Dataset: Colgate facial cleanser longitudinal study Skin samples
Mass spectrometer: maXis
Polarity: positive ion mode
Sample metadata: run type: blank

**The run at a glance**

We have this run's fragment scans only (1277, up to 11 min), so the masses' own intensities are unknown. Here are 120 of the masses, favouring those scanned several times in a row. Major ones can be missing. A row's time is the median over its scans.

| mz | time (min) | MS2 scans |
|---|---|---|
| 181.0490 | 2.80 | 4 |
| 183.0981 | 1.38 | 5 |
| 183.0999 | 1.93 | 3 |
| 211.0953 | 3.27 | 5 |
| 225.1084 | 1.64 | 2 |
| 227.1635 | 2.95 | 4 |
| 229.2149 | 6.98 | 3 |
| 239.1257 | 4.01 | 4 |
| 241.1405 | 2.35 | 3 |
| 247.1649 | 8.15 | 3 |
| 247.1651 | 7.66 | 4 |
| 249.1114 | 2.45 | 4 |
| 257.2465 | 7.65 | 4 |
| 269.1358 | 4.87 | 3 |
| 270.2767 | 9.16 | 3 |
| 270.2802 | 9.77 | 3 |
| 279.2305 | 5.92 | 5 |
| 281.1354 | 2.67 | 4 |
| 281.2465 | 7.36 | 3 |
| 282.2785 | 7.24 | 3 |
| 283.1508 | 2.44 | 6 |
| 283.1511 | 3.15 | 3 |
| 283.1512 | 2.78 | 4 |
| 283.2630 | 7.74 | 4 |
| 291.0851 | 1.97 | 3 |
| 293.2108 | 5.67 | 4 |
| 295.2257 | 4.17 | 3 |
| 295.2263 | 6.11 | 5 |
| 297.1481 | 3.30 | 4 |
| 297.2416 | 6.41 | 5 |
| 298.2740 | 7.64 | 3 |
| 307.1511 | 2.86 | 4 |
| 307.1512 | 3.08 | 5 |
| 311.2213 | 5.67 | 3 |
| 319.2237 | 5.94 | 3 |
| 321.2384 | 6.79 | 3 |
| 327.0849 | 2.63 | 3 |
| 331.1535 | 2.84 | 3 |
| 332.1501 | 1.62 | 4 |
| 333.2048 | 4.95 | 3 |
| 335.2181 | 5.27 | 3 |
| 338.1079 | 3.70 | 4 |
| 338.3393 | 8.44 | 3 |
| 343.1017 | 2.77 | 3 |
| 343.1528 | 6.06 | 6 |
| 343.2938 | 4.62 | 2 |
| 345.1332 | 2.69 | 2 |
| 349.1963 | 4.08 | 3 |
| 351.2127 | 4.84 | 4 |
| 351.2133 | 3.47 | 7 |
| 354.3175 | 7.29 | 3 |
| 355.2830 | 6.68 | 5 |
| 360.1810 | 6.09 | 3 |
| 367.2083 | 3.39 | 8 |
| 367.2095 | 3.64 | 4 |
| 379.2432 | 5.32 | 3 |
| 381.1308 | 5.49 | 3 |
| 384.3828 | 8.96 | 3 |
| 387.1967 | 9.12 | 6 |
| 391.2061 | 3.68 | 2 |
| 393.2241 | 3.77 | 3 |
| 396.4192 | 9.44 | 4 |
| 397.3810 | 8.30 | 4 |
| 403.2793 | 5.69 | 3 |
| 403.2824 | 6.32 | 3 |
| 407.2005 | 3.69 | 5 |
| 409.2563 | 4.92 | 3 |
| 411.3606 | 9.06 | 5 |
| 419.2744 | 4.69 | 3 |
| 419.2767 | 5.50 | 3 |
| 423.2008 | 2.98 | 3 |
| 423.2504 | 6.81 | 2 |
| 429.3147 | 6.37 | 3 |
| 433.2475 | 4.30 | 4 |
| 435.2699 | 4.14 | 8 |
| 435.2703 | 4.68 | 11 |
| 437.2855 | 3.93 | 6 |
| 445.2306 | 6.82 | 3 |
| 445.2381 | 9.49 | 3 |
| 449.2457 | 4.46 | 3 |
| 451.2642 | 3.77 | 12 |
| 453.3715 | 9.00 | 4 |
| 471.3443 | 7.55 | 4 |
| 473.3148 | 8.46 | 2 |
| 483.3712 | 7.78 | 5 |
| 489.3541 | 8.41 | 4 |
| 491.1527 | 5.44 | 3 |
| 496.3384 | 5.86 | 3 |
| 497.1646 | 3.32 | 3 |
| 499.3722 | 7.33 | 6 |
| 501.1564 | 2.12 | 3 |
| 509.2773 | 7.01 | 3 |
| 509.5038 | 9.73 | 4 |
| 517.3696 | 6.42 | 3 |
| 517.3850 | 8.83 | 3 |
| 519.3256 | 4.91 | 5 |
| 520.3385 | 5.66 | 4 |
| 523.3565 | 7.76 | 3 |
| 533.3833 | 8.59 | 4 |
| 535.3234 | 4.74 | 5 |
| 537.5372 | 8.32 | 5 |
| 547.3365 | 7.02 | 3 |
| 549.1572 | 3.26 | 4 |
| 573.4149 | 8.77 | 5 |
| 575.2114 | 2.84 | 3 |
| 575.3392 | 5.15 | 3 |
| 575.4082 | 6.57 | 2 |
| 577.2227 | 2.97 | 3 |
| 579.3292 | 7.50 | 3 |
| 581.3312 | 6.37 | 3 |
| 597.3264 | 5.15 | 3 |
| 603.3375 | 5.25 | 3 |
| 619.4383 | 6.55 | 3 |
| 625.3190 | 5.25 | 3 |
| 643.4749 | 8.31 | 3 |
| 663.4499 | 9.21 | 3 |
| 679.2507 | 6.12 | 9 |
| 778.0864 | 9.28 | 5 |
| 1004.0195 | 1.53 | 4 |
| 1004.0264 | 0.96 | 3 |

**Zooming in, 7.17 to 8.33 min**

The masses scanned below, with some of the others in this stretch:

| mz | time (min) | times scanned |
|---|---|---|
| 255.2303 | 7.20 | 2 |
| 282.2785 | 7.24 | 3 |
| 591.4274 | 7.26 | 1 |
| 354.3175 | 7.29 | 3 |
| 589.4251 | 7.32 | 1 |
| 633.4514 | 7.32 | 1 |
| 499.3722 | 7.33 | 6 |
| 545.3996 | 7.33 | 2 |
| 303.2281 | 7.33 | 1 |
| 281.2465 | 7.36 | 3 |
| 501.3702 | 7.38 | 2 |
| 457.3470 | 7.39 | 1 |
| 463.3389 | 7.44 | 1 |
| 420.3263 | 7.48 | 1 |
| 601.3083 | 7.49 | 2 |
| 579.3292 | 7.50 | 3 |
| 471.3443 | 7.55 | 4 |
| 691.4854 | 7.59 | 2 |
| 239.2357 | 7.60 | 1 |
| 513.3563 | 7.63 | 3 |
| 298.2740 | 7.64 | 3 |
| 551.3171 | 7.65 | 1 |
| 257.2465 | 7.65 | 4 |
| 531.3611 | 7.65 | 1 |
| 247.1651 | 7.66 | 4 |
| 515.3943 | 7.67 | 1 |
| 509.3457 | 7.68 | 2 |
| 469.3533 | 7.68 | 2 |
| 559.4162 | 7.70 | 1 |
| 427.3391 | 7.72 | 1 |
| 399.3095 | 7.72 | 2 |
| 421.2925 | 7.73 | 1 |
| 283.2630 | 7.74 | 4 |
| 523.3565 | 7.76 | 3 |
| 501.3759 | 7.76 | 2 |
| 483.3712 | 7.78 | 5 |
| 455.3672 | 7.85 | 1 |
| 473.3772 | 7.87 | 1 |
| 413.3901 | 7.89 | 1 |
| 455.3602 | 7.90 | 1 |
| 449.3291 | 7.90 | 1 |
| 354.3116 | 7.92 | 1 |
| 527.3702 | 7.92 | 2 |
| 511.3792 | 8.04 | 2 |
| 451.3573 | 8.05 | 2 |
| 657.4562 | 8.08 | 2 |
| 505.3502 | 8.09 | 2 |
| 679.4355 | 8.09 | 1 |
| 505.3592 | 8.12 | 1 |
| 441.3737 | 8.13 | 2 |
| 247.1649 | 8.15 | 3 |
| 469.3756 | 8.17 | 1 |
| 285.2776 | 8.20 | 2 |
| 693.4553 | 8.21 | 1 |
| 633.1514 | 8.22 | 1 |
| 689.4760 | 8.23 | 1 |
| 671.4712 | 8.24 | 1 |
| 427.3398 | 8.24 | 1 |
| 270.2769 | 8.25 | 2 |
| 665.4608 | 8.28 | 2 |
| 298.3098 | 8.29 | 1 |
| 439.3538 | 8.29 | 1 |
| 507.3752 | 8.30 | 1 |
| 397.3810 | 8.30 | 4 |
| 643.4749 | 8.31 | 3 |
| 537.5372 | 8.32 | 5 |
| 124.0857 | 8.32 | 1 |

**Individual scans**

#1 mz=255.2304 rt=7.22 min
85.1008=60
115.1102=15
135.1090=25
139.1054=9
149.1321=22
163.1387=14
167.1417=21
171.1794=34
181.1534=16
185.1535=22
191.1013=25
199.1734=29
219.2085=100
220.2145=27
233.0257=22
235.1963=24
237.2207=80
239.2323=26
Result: Losses from the precursor: H2O to 237.2207, 2 H2O to 219.2085. Small ions: 85.1008 C6H13+. No confident formula. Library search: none.

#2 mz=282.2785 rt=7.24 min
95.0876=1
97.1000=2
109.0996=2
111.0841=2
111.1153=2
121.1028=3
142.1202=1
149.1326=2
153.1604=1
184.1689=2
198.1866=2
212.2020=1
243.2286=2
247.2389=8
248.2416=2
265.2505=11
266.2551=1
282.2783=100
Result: Tentatively the lipid FA 18:1 amide (C18H35NO, [M+H]+).

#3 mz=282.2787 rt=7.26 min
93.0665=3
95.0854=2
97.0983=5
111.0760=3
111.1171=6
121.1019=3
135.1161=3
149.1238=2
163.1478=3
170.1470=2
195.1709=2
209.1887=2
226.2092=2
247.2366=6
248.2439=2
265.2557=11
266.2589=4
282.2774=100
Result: The ion is C18H36NO+.

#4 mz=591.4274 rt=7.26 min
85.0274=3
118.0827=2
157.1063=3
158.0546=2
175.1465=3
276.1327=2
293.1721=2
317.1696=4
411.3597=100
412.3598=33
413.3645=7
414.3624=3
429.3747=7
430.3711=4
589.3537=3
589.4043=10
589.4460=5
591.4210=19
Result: Likely formula C35H58O7 ([M+H]+, ion C35H59O7+).
Peaks: 411.3597 C29H47O+ loss of C6H12O6 | 429.3747 C29H49O2+ loss of C6H10O5 | 591.4210 C35H59O7+ precursor
Chance of each structure for C35H58O7 [M+H]+: CCC(CCC(C)C1CCC2C3C(=O)C=C4CC(OC5OC(CO)C(O)C(O)C5O)CCC4(C)C3CCC12C)C(C)C: 0.45 | none of these: 0.55

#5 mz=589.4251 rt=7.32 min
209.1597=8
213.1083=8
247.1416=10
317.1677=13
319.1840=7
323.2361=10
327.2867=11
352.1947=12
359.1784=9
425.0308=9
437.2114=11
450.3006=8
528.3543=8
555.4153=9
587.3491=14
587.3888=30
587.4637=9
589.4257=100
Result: The ion is C30H62NaO9+. Another ion of the same compound would help confirm this.

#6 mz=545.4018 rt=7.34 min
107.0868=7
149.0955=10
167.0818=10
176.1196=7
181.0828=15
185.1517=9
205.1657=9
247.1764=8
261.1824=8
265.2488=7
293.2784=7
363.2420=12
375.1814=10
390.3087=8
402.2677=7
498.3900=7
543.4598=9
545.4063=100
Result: Tentative composition C28H58NaO8+. Another ion of the same compound would help confirm this.

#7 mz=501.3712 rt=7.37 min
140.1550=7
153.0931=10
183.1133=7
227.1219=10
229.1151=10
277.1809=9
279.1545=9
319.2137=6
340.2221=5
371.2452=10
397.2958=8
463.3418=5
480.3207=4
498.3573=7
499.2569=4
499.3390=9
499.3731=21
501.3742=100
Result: Tentative composition C26H54NaO7+. Another ion of the same compound would help confirm this.

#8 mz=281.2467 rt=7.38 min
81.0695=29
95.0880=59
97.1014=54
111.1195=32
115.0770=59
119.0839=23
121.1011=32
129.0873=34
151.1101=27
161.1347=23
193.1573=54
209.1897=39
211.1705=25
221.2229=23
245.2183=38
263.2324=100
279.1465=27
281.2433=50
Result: Small ions: 121.1011 C9H13+, 97.1014 C7H13+, 81.0695 C6H9+. No confident formula. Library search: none.

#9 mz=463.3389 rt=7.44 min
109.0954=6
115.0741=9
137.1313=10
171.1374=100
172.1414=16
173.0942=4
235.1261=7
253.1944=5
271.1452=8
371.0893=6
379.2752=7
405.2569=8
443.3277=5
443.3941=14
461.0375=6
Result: Tentative composition C28H47O5+. A better scan would help confirm this.
Peaks: 115.0741 C6H11O2+ | 137.1313 C10H17+ | 171.1374 C10H19O2+ | 253.1944 C19H25+

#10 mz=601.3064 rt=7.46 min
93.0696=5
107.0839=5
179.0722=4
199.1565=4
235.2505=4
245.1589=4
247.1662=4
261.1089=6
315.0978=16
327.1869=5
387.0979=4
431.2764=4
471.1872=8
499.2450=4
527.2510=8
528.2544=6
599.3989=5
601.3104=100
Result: Tentative composition C28H51NaO10P+. A better scan would help confirm this.
Peaks: 93.0696 C7H9+ | 247.1662 C14H24NaO2+ | 601.3104 C28H51NaO10P+ precursor

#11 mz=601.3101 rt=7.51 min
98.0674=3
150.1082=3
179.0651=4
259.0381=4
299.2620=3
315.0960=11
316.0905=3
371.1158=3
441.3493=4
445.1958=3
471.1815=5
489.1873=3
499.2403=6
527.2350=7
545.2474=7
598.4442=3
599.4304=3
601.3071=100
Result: Likely formula C28H51O10P ([M+Na]+, ion C28H51NaO10P+). A better scan would help confirm this.
Peaks: 489.1873 C20H35NaO10P+ loss of C8H16 | 499.2403 C23H41NaO8P+ loss of C5H10O2 | 527.2350 C24H41NaO9P+ loss of C4H10O | 545.2474 C24H43NaO10P+ loss of C4H8 | 601.3071 C28H51NaO10P+ precursor

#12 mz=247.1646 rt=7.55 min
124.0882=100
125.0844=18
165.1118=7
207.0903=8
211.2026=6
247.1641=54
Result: Tentative composition C12H19N6+. A better scan would help confirm this.

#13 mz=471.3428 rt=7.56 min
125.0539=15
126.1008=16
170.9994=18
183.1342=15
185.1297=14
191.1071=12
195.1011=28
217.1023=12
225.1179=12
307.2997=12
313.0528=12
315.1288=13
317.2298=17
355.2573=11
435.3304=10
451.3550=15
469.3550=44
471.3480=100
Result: Tentative composition C30H47O4+. A better scan would help confirm this. Much of the strong signal is not assigned to this ion.

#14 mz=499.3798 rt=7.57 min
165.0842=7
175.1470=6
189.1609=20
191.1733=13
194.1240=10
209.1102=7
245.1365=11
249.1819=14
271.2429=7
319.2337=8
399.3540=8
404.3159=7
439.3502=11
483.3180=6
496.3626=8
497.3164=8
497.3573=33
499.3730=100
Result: Tentative composition C32H51O4+. A better scan would help confirm this.

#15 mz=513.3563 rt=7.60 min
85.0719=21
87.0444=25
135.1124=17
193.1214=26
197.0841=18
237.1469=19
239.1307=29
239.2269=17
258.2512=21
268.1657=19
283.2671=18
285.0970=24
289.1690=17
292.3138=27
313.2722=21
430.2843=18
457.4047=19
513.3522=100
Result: The ion is C32H49O5+. A better scan would help confirm this.

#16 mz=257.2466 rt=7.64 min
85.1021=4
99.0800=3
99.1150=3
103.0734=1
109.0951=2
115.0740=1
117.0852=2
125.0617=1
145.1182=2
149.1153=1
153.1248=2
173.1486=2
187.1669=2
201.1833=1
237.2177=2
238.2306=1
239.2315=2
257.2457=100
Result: Likely formula C16H32O2 ([M+H]+, ion C16H33O2+).

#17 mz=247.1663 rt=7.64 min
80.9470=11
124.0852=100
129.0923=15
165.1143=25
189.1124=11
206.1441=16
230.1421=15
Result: The ion is C12H19N6+. A better scan would help confirm this. Much of the strong signal is not assigned to this ion.

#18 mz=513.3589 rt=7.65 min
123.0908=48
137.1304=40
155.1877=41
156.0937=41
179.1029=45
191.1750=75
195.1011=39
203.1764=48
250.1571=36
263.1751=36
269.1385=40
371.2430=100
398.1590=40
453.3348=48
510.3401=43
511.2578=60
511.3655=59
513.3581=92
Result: Tentative composition C32H49O5+. A better scan would help confirm this. Much of the strong signal is not assigned to this ion.

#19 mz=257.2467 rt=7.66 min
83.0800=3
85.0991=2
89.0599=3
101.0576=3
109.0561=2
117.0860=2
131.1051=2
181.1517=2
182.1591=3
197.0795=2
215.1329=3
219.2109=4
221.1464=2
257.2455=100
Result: Likely formula C16H32O2 ([M+H]+, ion C16H33O2+).

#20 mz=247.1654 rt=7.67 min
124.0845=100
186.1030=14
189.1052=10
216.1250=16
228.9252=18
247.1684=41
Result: The ion is C12H19N6+. A better scan would help confirm this. Much of the strong signal is not assigned to this ion.

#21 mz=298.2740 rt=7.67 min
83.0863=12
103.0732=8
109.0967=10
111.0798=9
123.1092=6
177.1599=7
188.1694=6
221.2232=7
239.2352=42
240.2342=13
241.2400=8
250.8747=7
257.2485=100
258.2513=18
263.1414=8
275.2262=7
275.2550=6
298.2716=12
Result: The ion is C18H36NO2+. A better scan would help confirm this.
Peaks: 83.0863 C6H11+ | 111.0798 C7H11O+ loss of C11H25NO | 239.2352 C16H31O+ loss of C2H5NO | 257.2485 C16H33O2+ loss of C2H3N | 298.2716 C18H36NO2+ precursor

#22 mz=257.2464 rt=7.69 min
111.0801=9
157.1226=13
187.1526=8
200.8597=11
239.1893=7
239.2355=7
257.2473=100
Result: Tentative composition C16H33O2+.
Peaks: 111.0801 C7H11O+ | 157.1226 C9H17O2+ loss of C7H16 | 239.2355 C16H31O+ loss of H2O | 257.2473 C16H33O2+ precursor
Chance of each structure for C16H32O2 [M+H]+: 9-hydroxyhexadecan-8-one, CCCCCCCC(=O)C(O)CCCCCCC: 0.14 | 3-hydroxyhexadecan-4-one, CCCCCCCCCCCCC(=O)C(O)CC: 0.03 | none of these: 0.83

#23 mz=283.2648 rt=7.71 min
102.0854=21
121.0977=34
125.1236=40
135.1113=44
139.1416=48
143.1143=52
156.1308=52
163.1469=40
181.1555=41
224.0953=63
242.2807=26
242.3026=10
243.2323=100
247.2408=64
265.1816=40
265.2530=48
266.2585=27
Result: The ion is C18H35O2+. A better scan would help confirm this. Much of the strong signal is not assigned to this ion.

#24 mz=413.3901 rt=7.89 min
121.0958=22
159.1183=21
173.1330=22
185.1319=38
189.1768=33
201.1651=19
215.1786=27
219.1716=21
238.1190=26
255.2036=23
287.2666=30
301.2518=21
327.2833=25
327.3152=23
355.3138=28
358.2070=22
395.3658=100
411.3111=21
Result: Small ions: 173.1330 C13H17+, 121.0958 C4H13N2O2+. No confident formula. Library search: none.

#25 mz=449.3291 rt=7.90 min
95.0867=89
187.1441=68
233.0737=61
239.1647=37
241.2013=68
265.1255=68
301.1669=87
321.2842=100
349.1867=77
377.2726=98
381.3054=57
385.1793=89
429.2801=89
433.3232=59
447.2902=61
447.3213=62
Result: Tentative composition C27H45O5+. A better scan would help confirm this.

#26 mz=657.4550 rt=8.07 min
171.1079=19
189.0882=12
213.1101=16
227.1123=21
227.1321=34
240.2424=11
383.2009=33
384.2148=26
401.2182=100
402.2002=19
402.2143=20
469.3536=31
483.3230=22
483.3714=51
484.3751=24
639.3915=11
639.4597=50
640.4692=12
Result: The ion is C36H65O10+. A better scan would help confirm this.

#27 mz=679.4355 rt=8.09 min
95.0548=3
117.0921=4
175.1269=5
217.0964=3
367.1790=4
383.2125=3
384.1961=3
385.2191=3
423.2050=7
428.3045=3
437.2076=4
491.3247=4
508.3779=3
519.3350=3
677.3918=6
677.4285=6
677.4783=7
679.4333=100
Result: The ion is C36H64NaO10+. Another ion of the same compound would help confirm this.

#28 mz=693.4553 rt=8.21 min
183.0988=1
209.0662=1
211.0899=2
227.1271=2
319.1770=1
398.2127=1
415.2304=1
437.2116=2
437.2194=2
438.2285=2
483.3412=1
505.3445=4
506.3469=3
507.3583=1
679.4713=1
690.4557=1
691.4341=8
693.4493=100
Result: The ion is C37H66NaO10+. A better scan would help confirm this.

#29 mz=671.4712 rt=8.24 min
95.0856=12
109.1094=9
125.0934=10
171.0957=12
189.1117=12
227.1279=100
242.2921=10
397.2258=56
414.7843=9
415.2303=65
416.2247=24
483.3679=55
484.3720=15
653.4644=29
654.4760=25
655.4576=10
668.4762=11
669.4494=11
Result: Tentative composition C37H67O10+.
Peaks: 95.0856 C7H11+ | 189.1117 C9H17O4+ | 227.1279 C12H19O4+ | 415.2303 C21H35O8+ | 483.3679 C28H51O6+ loss of C9H16O4 | 653.4644 C37H65O9+ loss of H2O

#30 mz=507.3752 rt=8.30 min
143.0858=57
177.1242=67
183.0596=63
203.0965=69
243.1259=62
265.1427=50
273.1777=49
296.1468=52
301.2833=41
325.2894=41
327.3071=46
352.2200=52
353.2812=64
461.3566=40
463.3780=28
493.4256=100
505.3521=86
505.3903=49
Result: Small ions: 143.0858 C11H11+. No confident formula. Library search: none.

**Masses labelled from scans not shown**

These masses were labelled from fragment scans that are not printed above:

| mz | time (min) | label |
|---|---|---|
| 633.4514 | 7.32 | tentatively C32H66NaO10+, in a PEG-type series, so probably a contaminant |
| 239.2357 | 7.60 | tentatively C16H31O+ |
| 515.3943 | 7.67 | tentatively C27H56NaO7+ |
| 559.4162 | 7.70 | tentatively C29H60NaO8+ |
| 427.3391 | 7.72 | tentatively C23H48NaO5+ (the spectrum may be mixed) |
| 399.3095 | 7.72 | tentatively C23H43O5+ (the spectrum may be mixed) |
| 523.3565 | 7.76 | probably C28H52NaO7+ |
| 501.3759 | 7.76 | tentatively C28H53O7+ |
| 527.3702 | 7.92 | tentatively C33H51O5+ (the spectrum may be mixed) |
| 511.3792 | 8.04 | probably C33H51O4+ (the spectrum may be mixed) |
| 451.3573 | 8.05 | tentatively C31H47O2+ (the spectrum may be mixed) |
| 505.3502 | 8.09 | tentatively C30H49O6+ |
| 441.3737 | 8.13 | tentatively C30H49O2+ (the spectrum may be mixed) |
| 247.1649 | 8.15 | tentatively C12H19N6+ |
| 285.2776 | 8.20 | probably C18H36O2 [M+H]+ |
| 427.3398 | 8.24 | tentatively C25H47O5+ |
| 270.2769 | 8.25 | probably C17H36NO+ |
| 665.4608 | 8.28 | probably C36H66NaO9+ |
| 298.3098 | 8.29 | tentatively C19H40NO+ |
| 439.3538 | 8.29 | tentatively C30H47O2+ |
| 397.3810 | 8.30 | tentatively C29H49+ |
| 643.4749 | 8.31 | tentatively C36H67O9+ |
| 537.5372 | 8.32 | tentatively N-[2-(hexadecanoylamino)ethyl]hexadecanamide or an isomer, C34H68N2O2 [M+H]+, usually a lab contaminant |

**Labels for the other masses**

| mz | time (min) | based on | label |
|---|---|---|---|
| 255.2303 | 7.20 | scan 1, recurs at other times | unassigned (perhaps background, or a peak's tail) |
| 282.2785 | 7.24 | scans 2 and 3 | tentatively FA 18:1 amide, C18H35NO [M+H]+, usually a lab contaminant |
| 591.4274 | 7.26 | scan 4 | probably C35H58O7 [M+H]+ |
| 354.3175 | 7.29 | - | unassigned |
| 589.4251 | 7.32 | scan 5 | probably C30H62NaO9+, in a PEG-type series, so probably a contaminant |
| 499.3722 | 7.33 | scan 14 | tentatively C32H51O4+ |
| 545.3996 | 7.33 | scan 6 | tentatively C28H58NaO8+, in a PEG-type series, so probably a contaminant |
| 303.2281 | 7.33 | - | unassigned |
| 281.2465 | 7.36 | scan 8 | unassigned |
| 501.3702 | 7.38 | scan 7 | tentatively C26H54NaO7+, in a PEG-type series, so probably a contaminant |
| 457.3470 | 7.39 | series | probably an ethoxylated polymer, one of a series with steps of C2H4O |
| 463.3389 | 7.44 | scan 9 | tentatively C28H47O5+ |
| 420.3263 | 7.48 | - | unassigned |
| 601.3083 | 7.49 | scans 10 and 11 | probably C28H51O10P [M+Na]+ |
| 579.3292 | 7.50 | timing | probably [M+H]+ of the molecule that gives 601.3083 (C28H51O10P) |
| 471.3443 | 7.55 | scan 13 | tentatively C30H47O4+ (the spectrum may be mixed) |
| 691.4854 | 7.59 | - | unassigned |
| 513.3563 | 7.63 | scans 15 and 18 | probably C32H49O5+ |
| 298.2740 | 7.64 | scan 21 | probably C18H36NO2+ |
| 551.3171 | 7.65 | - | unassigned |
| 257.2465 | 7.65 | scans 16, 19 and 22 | probably C16H32O2 [M+H]+ |
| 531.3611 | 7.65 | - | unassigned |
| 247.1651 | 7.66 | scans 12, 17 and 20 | tentatively C12H19N6+ |
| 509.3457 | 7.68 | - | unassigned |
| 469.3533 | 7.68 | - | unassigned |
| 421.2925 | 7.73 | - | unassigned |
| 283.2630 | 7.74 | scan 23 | probably C18H35O2+ (the spectrum may be mixed) |
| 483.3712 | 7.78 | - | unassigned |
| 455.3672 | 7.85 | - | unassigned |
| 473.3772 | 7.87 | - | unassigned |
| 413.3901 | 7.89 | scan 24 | unassigned |
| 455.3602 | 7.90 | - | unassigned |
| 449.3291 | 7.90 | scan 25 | tentatively C27H45O5+ |
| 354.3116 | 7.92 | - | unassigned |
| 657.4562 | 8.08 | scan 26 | probably C36H65O10+ |
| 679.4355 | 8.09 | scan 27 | probably C36H64NaO10+ |
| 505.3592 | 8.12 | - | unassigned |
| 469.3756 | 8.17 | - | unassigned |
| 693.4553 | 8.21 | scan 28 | probably C37H66NaO10+ |
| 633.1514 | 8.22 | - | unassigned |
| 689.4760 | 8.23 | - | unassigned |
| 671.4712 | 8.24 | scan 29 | tentatively C37H67O10+ |
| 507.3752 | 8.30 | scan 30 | unassigned |
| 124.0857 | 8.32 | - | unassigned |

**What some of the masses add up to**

- At 7.49 min, 2 masses probably come from one molecule, C28H51O10P: 601.3083 [M+Na]+ and 579.3292 [M+H]+.